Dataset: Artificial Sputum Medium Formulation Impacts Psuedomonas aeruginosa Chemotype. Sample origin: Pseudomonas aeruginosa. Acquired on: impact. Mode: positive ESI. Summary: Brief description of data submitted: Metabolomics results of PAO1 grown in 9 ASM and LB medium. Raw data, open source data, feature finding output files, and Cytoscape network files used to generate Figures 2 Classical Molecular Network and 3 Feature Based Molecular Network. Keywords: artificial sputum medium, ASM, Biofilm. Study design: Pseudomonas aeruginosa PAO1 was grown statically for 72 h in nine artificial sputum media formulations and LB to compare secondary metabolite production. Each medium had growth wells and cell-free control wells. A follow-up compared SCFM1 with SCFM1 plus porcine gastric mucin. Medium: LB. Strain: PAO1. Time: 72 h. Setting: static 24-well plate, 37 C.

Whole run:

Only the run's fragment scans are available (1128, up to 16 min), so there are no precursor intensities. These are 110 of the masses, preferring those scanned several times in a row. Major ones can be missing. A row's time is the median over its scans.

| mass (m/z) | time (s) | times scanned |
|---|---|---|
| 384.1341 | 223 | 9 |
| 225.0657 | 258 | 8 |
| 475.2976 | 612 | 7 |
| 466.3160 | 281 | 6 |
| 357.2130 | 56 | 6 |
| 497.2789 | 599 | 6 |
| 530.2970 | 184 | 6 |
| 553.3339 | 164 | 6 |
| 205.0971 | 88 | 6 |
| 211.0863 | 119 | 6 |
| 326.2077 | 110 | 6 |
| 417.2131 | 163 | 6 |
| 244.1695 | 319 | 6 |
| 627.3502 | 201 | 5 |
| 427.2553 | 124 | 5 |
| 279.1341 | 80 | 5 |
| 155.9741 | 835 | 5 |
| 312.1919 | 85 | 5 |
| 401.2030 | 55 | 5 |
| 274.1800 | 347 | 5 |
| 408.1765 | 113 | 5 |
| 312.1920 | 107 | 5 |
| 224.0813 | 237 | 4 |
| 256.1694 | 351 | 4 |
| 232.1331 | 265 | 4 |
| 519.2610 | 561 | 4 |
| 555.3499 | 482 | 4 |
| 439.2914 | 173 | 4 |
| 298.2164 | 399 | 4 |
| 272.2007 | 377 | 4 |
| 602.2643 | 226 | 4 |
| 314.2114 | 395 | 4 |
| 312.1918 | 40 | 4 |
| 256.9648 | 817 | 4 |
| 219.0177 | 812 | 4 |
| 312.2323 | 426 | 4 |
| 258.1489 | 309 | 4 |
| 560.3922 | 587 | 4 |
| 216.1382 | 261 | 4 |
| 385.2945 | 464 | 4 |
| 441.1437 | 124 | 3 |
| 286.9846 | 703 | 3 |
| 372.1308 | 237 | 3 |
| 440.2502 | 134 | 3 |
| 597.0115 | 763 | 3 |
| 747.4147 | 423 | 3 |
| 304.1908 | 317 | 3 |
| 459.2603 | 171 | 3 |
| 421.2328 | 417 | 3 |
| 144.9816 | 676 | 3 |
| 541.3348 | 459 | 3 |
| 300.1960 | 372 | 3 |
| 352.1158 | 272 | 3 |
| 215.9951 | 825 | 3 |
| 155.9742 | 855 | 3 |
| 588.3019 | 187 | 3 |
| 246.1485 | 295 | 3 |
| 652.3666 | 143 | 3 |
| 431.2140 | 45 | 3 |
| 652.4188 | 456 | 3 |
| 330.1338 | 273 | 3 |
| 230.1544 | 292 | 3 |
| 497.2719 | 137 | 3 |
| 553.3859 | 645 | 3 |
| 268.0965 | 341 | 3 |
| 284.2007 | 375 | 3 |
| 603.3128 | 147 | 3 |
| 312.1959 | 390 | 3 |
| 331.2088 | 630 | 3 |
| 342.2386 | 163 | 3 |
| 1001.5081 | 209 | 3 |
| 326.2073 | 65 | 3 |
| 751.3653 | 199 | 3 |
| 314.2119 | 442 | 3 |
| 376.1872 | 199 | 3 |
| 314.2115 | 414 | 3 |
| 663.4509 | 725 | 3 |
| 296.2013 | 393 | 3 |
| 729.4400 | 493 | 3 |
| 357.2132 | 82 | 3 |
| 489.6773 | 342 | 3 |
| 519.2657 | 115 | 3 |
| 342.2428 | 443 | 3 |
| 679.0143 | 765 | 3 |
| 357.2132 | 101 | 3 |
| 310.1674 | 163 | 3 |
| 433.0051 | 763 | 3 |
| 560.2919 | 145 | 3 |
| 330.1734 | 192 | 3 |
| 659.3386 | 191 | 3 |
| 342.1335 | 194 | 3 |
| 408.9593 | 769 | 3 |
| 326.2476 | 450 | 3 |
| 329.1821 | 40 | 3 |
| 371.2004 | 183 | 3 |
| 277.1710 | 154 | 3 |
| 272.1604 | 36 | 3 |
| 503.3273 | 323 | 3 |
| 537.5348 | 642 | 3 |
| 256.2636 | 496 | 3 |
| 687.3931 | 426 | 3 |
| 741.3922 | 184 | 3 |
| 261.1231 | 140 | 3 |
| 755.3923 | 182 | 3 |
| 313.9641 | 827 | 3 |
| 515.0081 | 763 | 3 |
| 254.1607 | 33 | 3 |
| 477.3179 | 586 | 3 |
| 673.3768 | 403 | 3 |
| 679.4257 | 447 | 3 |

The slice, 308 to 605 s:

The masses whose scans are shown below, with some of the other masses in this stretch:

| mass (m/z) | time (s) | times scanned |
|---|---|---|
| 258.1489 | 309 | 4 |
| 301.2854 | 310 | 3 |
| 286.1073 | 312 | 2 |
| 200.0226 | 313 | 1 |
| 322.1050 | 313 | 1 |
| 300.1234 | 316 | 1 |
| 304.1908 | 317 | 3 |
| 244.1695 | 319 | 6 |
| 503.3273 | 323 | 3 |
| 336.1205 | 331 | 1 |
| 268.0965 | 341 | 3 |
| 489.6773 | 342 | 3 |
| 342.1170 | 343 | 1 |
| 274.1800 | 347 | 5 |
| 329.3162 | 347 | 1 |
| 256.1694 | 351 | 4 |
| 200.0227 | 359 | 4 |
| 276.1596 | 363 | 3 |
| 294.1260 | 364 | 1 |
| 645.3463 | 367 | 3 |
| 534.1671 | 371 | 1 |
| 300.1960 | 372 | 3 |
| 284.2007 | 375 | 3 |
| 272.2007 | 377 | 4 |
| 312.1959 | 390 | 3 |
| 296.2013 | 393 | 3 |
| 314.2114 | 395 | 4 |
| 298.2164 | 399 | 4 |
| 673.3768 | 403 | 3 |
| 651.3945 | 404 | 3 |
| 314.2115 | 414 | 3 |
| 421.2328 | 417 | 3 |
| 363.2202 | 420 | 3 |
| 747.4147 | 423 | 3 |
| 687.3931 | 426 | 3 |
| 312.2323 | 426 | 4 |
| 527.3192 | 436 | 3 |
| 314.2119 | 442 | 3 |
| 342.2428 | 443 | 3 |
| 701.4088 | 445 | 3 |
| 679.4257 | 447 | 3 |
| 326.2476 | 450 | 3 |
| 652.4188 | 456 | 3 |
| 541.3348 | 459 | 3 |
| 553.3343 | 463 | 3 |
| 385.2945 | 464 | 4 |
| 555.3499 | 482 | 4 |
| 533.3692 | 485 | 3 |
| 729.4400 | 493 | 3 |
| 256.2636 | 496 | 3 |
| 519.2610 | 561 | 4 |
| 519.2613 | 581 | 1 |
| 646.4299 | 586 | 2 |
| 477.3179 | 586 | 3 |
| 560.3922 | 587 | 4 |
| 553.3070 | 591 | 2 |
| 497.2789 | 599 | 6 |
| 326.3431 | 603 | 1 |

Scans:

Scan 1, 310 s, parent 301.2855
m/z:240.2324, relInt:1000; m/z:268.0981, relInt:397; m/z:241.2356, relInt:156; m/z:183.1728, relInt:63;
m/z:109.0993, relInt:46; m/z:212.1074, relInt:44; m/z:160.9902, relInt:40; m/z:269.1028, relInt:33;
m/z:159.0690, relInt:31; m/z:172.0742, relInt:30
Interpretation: Likely formula C17H36N2O2 ([M+H]+, ion C17H37N2O2+). This scan alone may not settle the call. Estimated probability 0.86.
Assigned peaks:
  240.2324 = C15H30NO+ (C2H7NO lost)

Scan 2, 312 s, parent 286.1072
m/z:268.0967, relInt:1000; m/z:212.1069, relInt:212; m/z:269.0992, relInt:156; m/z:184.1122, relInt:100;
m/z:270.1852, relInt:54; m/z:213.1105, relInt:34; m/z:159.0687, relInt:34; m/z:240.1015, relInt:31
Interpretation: Likely Coumarin 343, O=C(O)c1cc2cc3c4c(c2oc1=O)CCCN4CCC3 (C16H15NO4, [M+H]+). Estimated probability 0.82. Likely class: Coumarins and derivatives.
Assigned peaks:
  268.0967 = C16H14NO3+ (H2O lost)
  212.1069 = C14H14NO+ (C2H2O3 lost)
  184.1122 = C13H14N+ (C3H2O4 lost)
Structure candidates for C16H15NO4 [M+H]+, most likely first:
  82% Coumarin 343, O=C(O)c1cc2cc3c4c(c2oc1=O)CCCN4CCC3
  18% other

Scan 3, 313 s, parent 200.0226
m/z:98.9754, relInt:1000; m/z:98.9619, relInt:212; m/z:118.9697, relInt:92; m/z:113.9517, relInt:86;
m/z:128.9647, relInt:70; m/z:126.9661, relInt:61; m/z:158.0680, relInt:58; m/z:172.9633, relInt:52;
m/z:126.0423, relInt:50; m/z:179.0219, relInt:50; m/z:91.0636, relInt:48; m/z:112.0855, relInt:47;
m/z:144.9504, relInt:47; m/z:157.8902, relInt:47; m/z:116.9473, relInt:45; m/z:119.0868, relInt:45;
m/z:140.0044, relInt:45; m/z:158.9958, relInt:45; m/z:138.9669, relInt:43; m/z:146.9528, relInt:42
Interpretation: Reads as inorganic or metal-containing ion. Estimated probability 0.80.

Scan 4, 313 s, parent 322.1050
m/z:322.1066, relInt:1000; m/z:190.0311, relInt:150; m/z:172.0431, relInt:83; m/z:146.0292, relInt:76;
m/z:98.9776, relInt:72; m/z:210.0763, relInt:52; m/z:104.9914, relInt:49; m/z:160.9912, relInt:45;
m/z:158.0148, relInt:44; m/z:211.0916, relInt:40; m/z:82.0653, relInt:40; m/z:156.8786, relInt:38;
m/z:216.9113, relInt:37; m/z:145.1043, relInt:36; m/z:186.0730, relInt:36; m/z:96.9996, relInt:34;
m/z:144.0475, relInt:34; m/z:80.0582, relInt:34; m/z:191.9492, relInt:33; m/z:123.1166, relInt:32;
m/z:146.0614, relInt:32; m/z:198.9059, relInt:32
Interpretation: Tentative composition C17H17NNaO4+. This ion alone may not settle the call.

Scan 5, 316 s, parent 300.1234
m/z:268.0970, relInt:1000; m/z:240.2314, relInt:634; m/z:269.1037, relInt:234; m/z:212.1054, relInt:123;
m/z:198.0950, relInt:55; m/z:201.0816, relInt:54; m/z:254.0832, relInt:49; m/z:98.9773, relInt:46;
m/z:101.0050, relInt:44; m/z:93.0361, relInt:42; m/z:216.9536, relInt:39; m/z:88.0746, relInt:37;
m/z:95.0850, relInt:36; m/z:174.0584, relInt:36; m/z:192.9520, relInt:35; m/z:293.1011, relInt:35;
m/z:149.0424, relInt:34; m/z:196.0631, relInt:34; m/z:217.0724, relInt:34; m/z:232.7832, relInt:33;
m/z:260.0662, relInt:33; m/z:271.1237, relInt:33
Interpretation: Likely formula C17H17NO4 ([M+H]+, ion C17H18NO4+). Estimated probability 0.87.
Assigned peaks:
  269.1037 = C16H15NO3+•
  268.0970 = C16H14NO3+ (CH4O lost)
Structure candidates for C17H17NO4 [M+H]+, most likely first:
  21% COC(=O)c1cc2cc3c4c(c2oc1=O)CCCN4CCC3 (in silico)
  79% other

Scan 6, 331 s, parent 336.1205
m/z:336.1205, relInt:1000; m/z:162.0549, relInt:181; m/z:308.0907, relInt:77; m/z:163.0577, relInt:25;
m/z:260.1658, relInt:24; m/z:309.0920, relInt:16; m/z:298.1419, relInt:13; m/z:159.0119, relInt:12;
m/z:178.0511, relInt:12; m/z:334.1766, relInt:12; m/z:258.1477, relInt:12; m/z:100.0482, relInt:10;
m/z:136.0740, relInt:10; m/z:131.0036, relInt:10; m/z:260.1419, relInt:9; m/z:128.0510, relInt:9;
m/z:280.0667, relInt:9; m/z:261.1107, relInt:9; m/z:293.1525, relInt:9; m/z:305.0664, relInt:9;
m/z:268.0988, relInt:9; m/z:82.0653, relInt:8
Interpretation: Tentative composition C18H19NNaO4+. Estimated probability 0.57.
Assigned peaks:
  336.1205 = precursor
  162.0549 = C9H8NO2+ (C9H11NaO2 lost)
  136.0740 = C6H11NNaO+
  82.0653 = C5H8N+

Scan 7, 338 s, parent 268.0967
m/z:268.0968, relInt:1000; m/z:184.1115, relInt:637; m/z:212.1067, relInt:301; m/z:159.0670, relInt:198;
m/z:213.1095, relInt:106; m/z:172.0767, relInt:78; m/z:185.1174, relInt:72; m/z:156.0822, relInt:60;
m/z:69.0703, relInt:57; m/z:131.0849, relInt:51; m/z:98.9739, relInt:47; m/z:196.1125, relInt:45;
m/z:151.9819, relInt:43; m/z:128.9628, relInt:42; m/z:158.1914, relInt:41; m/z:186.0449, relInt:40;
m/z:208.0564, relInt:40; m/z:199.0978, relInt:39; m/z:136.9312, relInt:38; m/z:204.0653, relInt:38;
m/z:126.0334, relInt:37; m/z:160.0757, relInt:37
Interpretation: Ion formula C16H14NO3+; adduct and structure open. Estimated probability 1.00.
Assigned peaks:
  268.0968 = precursor
  212.1067 = C14H14NO+ (C2O2 lost)
  204.0653 = C11H10NO3+ (C5H4 lost)
  196.1125 = C14H14N+ (C2O3 lost)
  184.1115 = C13H14N+ (C3O3 lost)
  160.0757 = C10H10NO+ (C6H4O2 lost)
  159.0670 = C10H9NO+•
  131.0849 = C10H11+ (C6H3NO3 lost)

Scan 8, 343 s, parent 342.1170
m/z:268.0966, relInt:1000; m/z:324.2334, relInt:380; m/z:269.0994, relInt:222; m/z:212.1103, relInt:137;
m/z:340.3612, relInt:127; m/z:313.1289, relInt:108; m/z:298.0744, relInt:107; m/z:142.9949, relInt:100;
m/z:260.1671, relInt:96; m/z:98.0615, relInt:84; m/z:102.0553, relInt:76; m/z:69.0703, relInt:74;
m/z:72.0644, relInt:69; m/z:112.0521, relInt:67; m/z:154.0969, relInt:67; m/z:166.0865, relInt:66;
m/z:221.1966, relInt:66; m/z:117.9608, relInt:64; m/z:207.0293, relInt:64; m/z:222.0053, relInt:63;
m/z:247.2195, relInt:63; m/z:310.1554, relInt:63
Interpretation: Low-mass fragments fit 154.0969 C7H12N3O+, 102.0553 C4H8NO2+, 69.0703 C5H9+. No formula scored well. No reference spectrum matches.

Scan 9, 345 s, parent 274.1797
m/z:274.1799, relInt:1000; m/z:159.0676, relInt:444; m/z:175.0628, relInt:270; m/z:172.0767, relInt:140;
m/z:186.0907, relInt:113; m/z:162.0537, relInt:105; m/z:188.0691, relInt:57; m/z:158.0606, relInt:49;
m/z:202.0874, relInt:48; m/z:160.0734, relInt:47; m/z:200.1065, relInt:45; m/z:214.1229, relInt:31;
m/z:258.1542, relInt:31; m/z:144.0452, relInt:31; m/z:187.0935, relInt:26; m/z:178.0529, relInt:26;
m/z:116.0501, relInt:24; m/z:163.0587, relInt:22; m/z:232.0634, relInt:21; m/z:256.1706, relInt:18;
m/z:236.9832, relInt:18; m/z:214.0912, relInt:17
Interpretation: Likely formula C17H23NO2 ([M+H]+, ion C17H24NO2+). This scan alone may not settle the call. Estimated probability 0.86.
Assigned peaks:
  274.1799 = precursor
  256.1706 = C17H22NO+ (H2O lost)
  214.1229 = C14H16NO+ (C3H8O lost)
  200.1065 = C13H14NO+ (C4H10O lost)
  186.0907 = C12H12NO+ (C5H12O lost)
  175.0628 = C10H9NO2+•
  159.0676 = C10H9NO+•
  158.0606 = C10H8NO+ (C7H16O lost)
  144.0452 = C9H6NO+ (C8H18O lost)
  116.0501 = C8H6N+ (C9H18O2 lost)
Structure candidates for C17H23NO2 [M+H]+, most likely first:
  42% 2-n-octyl-4-hydroxyquinoline N-oxide, CCCCCCCCc1cc(O)c2ccccc2[n+]1[O-]
  12% 2-heptyl-1-methoxy-4(1H)-quinolinone, CCCCCCCc1cc(=O)c2ccccc2n1OC
  46% other

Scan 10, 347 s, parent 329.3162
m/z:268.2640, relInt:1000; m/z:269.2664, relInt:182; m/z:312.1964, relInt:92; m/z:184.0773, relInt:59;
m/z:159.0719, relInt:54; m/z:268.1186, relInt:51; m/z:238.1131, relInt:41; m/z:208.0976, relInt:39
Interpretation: Tentatively N,N-dimethyl-3-(tetradecanoylamino)propan-1-amine oxide, CCCCCCCCCCCCCC(=O)NCCC[N+](C)(C)[O-] or a related isomer (C19H40N2O2, [M+H]+). Estimated probability 0.55.
Assigned peaks:
  268.2640 = C17H34NO+ (C2H7NO lost)

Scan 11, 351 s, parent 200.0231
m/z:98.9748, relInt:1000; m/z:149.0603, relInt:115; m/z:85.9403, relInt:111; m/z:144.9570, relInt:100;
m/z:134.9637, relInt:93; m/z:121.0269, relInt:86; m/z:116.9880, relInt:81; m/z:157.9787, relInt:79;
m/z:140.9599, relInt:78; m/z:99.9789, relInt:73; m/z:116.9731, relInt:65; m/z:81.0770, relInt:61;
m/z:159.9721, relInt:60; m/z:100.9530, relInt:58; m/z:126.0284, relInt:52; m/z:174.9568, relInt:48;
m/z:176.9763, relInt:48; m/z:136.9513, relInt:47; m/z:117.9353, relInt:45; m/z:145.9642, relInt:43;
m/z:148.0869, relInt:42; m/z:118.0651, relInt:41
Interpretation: Reads as inorganic or metal-containing ion. Estimated probability 0.65.

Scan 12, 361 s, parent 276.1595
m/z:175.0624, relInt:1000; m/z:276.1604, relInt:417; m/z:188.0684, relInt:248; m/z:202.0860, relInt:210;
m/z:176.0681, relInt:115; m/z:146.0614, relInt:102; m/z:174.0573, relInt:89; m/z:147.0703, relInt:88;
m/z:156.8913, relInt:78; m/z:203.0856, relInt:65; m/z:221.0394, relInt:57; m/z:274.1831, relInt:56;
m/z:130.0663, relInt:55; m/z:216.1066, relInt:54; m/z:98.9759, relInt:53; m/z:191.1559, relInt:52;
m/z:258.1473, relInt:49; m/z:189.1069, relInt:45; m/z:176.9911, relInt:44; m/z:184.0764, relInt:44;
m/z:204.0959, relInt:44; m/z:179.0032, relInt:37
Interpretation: Likely formula C16H21NO3 ([M+H]+, ion C16H22NO3+). This scan alone may not settle the call. Estimated probability 0.88.
Assigned peaks:
  276.1604 = precursor
  258.1473 = C16H20NO2+ (H2O lost)
  202.0860 = C12H12NO2+ (C4H10O lost)
  175.0624 = C10H9NO2+•

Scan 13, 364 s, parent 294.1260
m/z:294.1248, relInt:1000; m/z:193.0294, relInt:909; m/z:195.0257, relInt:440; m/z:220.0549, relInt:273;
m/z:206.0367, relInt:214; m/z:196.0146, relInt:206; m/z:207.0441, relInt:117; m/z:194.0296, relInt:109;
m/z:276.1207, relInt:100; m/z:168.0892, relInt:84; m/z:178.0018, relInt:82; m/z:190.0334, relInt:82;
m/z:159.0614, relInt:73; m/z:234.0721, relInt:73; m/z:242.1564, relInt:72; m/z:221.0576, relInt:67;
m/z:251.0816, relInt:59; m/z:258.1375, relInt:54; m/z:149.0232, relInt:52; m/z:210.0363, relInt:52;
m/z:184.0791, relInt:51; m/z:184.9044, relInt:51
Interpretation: Probably not a sample metabolite as such: calcium adduct ion, CaC12H27O3Cl+. Estimated probability 0.72.

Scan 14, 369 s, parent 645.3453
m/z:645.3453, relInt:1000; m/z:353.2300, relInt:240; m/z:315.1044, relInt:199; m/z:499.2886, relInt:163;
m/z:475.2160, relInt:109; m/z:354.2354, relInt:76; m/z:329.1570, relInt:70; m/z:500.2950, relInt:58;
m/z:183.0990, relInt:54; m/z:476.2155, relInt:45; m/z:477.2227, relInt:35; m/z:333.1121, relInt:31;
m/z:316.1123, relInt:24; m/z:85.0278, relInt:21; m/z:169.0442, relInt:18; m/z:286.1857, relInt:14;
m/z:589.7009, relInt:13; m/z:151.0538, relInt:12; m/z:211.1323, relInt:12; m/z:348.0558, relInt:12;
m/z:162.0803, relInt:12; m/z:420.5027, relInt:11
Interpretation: Likely formula C30H54O13 ([M+Na]+, ion C30H54NaO13+). Estimated probability 0.79.
Assigned peaks:
  645.3453 = precursor
  333.1121 = C21H17O4+
  329.1570 = C14H26NaO7+
  315.1044 = C12H20NaO8+
  211.1323 = C12H19O3+
  183.0990 = C8H16NaO3+
  151.0538 = C12H7+
  85.0278 = C4H5O2+
Structure candidates for C30H54O13 [M+Na]+, most likely first:
  39% CCCCCCCC(CC(=O)O)OC(=O)CC(CCCCC)OC1OC(C)C(O)C(O)C1OC1OC(C)C(O)C(O)C1O
  5% CCCCCCCC(CC(=O)OC(CCCCC)CC(=O)O)OC1OC(C)C(O)C(O)C1OC1OC(C)C(O)C(O)C1O
  56% other

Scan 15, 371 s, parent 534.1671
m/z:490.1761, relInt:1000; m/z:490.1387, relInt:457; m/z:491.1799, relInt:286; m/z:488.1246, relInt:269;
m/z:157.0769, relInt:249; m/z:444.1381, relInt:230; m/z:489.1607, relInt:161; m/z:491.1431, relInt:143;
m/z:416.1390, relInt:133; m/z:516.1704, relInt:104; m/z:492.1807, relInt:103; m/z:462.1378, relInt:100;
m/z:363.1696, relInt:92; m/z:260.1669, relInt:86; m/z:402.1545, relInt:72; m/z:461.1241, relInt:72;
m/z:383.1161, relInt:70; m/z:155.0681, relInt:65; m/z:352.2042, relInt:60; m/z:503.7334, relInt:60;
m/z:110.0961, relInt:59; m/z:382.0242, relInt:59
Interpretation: Neutral losses: CO2 to 490.1761, C2H6O to 488.1246. Low-mass fragments fit 110.0961 C7H12N+. No formula scored well. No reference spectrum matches.

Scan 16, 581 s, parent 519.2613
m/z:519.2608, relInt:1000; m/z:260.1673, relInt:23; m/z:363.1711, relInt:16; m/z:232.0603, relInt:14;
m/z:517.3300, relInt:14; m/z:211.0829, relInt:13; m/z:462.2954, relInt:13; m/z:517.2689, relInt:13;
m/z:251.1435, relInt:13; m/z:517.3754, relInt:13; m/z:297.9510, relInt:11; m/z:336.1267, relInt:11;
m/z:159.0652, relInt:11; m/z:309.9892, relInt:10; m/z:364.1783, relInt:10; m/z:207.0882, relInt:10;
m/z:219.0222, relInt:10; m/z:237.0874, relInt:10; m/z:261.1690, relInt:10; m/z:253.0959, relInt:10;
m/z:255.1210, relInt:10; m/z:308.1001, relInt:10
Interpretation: Tentative composition C24H40N4NaO5S+. This ion alone may not settle the call. Estimated probability 0.62.
Assigned peaks:
  519.2608 = precursor
  336.1267 = C17H22NO4S+ (C7H18N3NaO lost)
  260.1673 = C13H26NO2S+
  159.0652 = C7H11O4+

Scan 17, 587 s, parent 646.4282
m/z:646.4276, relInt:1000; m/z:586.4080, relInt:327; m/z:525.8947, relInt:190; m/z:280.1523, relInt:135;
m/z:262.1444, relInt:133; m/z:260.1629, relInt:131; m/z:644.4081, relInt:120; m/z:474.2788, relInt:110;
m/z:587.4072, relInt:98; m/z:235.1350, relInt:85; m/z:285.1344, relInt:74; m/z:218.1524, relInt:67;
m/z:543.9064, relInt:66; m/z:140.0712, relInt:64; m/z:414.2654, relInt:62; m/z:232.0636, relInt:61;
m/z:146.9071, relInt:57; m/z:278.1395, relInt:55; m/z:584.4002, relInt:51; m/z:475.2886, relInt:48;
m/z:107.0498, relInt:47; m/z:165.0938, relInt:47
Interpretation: Likely formula C35H61NO8 ([M+Na]+, ion C35H61NNaO8+). This scan alone may not settle the call. Estimated probability 0.74.
Assigned peaks:
  646.4276 = precursor
  586.4080 = C33H57NNaO6+ (C2H4O2 lost)
  475.2886 = C25H42NNaO6+•
  285.1344 = C14H21O6+
  280.1523 = C13H23NNaO4+
  278.1395 = C15H20NO4+
  262.1444 = C15H20NO3+
  235.1350 = C17H17N+•
  218.1524 = C12H21NNaO+
  140.0712 = C7H10NO2+
  107.0498 = C7H7O+

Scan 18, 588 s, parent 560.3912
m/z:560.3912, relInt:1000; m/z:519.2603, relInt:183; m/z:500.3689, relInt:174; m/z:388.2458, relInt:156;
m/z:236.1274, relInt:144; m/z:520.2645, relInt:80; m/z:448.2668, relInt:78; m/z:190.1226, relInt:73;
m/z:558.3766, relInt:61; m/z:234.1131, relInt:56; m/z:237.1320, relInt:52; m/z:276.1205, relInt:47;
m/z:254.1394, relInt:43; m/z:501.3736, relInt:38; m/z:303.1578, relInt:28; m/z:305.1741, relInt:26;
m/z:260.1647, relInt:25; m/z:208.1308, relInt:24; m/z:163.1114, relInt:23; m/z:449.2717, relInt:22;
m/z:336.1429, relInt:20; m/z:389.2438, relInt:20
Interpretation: Likely formula C31H55NO6 ([M+Na]+, ion C31H55NNaO6+). Estimated probability 0.79.
Assigned peaks:
  560.3912 = precursor
  500.3689 = C29H51NNaO4+ (C2H4O2 lost)
  448.2668 = C23H39NNaO6+ (C8H16 lost)
  388.2458 = C21H35NNaO4+ (C10H20O2 lost)
  336.1429 = C15H23NNaO6+
  305.1741 = C18H25O4+
  276.1205 = C13H19NNaO4+
  260.1647 = C16H22NO2+
  254.1394 = C13H20NO4+
  236.1274 = C13H18NO3+
  234.1131 = C13H16NO3+
  208.1308 = C10H19NNaO2+
  190.1226 = C12H16NO+
  163.1114 = C11H15O+

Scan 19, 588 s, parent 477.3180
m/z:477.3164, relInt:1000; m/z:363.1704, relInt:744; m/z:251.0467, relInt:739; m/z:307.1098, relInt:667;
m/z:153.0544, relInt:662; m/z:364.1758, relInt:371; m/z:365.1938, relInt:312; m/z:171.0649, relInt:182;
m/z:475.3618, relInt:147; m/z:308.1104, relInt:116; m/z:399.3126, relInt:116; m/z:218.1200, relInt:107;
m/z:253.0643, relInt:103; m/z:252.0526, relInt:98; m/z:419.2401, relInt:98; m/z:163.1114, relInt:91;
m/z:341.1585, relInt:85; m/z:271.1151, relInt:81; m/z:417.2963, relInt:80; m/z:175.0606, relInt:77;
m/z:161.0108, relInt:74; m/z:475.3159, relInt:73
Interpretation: Tentative composition C26H46NaO6+. This scan alone may not settle the call.

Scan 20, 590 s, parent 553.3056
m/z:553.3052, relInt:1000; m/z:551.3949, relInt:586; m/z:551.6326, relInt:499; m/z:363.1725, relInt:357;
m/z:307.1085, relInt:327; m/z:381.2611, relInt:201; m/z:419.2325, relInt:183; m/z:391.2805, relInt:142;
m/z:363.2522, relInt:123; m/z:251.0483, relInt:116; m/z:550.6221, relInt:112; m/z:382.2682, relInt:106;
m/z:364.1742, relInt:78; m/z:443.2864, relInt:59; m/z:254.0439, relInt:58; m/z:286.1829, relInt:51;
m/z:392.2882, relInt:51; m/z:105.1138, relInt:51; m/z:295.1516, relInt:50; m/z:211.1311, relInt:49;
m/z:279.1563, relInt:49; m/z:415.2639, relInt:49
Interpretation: Low-mass fragments fit 105.1138 C3H13N4+. No formula scored well. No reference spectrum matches.

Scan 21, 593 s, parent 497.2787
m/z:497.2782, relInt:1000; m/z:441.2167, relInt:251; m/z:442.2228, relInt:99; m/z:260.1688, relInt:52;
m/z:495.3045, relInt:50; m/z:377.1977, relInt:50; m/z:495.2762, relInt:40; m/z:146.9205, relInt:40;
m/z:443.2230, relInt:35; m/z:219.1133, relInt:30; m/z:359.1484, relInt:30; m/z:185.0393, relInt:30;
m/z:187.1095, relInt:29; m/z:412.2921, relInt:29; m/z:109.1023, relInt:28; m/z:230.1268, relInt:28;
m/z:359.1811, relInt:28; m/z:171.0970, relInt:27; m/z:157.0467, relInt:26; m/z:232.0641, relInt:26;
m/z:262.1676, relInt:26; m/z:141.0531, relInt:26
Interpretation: Tentatively Cc1c(C)c(S(=O)(=O)NC(N)=NCCCC(N)C(=O)OC(C)(C)C)c(C)c2c1OC(C)(C)CC2 (C24H40N4O5S, [M+H]+). This scan alone may not settle the call. Estimated probability 0.58.
Assigned peaks:
  497.2782 = precursor
  441.2167 = C20H33N4O5S+ (C4H8 lost)
  412.2921 = C22H40N2O5+•
  262.1676 = C15H22N2O2+•
  260.1688 = C13H26NO2S+
  232.0641 = C9H14NO4S+
  219.1133 = C12H15N2O2+
  187.1095 = C11H13N3+•
  141.0531 = C5H7N3O2+•
Structure candidates for C24H40N4O5S [M+H]+, most likely first:
  58% Cc1c(C)c(S(=O)(=O)NC(N)=NCCCC(N)C(=O)OC(C)(C)C)c(C)c2c1OC(C)(C)CC2
  42% other

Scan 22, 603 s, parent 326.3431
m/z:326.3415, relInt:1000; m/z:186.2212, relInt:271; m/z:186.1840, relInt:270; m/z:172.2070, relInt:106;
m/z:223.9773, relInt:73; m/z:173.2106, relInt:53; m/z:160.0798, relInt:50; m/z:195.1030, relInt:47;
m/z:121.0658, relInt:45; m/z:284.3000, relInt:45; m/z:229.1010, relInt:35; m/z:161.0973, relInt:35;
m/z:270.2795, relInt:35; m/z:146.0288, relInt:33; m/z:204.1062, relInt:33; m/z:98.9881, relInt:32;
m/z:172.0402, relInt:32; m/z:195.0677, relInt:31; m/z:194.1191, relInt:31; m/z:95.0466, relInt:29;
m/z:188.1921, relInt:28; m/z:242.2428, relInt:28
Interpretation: Tentative composition C21H44NO+. This scan alone may not settle the call.

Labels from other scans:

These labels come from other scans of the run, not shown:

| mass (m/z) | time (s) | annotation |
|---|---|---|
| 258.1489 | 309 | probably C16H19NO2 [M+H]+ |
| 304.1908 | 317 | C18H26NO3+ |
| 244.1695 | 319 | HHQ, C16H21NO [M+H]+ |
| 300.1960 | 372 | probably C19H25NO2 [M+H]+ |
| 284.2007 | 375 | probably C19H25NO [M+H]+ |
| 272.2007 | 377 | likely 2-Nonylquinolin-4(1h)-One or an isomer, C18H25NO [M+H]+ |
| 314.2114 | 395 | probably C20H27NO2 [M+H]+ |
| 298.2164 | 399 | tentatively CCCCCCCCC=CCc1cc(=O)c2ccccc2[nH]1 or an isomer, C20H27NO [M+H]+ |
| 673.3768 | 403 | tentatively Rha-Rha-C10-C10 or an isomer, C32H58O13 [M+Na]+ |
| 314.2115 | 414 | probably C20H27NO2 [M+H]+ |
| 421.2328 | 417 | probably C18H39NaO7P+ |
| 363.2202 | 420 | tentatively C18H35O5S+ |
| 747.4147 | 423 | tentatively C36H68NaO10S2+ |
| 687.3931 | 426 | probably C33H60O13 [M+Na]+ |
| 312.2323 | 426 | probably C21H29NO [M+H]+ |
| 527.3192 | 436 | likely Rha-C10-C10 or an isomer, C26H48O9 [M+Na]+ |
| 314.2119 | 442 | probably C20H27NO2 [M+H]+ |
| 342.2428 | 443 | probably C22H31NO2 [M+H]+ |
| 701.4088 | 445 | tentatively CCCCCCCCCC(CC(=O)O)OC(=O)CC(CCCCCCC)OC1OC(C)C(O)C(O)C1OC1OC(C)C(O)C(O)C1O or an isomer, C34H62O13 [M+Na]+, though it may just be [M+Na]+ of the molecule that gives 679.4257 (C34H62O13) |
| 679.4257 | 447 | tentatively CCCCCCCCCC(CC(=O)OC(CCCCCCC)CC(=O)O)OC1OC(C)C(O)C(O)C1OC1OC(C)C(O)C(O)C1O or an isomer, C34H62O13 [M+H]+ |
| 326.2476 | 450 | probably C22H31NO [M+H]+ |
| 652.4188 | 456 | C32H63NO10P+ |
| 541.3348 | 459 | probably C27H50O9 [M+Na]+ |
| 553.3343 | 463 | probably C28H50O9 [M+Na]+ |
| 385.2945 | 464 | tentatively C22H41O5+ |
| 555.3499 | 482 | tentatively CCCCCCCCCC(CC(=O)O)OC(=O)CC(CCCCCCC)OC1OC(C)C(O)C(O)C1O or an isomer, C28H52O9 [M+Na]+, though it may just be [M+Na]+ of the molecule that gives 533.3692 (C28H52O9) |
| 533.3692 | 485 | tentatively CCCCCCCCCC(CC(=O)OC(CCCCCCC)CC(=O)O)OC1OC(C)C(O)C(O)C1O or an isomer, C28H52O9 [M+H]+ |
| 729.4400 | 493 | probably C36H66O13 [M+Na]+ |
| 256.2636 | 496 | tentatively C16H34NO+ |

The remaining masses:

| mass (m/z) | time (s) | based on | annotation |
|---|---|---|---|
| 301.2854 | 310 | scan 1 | probably C17H36N2O2 [M+H]+ |
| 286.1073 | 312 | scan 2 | likely Coumarin 343, C16H15NO4 [M+H]+, usually a lab contaminant |
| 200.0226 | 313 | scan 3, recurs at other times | probably an inorganic or metal-containing ion (perhaps background, or a peak's tail) |
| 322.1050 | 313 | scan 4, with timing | probably [M+Na]+ of the molecule that gives 300.1234 (C17H17NO4) |
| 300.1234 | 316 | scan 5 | probably C17H17NO4 [M+H]+ |
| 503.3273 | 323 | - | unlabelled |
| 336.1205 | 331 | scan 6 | tentatively C18H19NNaO4+ |
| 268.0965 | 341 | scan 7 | C16H14NO3+ |
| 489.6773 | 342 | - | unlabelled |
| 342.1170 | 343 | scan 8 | unlabelled |
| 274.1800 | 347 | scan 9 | probably C17H23NO2 [M+H]+ |
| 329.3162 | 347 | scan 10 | tentatively N,N-dimethyl-3-(tetradecanoylamino)propan-1-amine oxide or an isomer, C19H40N2O2 [M+H]+, usually a lab contaminant |
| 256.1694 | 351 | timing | probably [M+H-H2O]+ of the molecule that gives 274.1800 (C17H23NO2) |
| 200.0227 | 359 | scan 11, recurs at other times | probably an inorganic or metal-containing ion (perhaps background, or a peak's tail) |
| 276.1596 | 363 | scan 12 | probably C16H21NO3 [M+H]+ |
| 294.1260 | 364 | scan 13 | probably a calcium adduct ion |
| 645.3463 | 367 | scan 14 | probably C30H54O13 [M+Na]+ |
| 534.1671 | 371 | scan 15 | unlabelled |
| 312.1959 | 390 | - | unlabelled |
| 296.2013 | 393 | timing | probably [M+H-H2O]+ of the molecule that gives 314.2114 (C20H27NO2) |
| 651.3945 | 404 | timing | probably [M+H]+ of the molecule that gives 673.3768 (tentatively Rha-Rha-C10-C10 or an isomer) |
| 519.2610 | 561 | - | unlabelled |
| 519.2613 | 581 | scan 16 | tentatively C24H40N4NaO5S+ |
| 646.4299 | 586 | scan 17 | probably C35H61NO8 [M+Na]+ |
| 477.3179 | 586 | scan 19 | tentatively C26H46NaO6+ |
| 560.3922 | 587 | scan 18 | probably C31H55NO6 [M+Na]+ |
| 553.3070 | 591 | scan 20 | unlabelled |
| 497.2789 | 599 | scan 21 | tentatively Cc1c(C)c(S(=O)(=O)NC(N)=NCCCC(N)C(=O)OC(C)(C)C)c(C)c2c1OC(C)(C)CC2, C24H40N4O5S [M+H]+ |
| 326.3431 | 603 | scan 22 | tentatively C21H44NO+ |

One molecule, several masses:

- At 316 s, 2 masses probably come from one molecule, C17H17NO4: 300.1234 [M+H]+ and 322.1050 [M+Na]+.
- At 347 s, 2 masses probably come from one molecule, C17H23NO2: 274.1800 [M+H]+ and 256.1694 [M+H-H2O]+.
- At 395 s, 2 masses probably come from one molecule, C20H27NO2: 314.2114 [M+H]+ and 296.2013 [M+H-H2O]+.
- At 403 s, 2 masses probably come from one molecule, tentatively Rha-Rha-C10-C10 or an isomer (C32H58O13): 673.3768 [M+Na]+ and 651.3945 [M+H]+.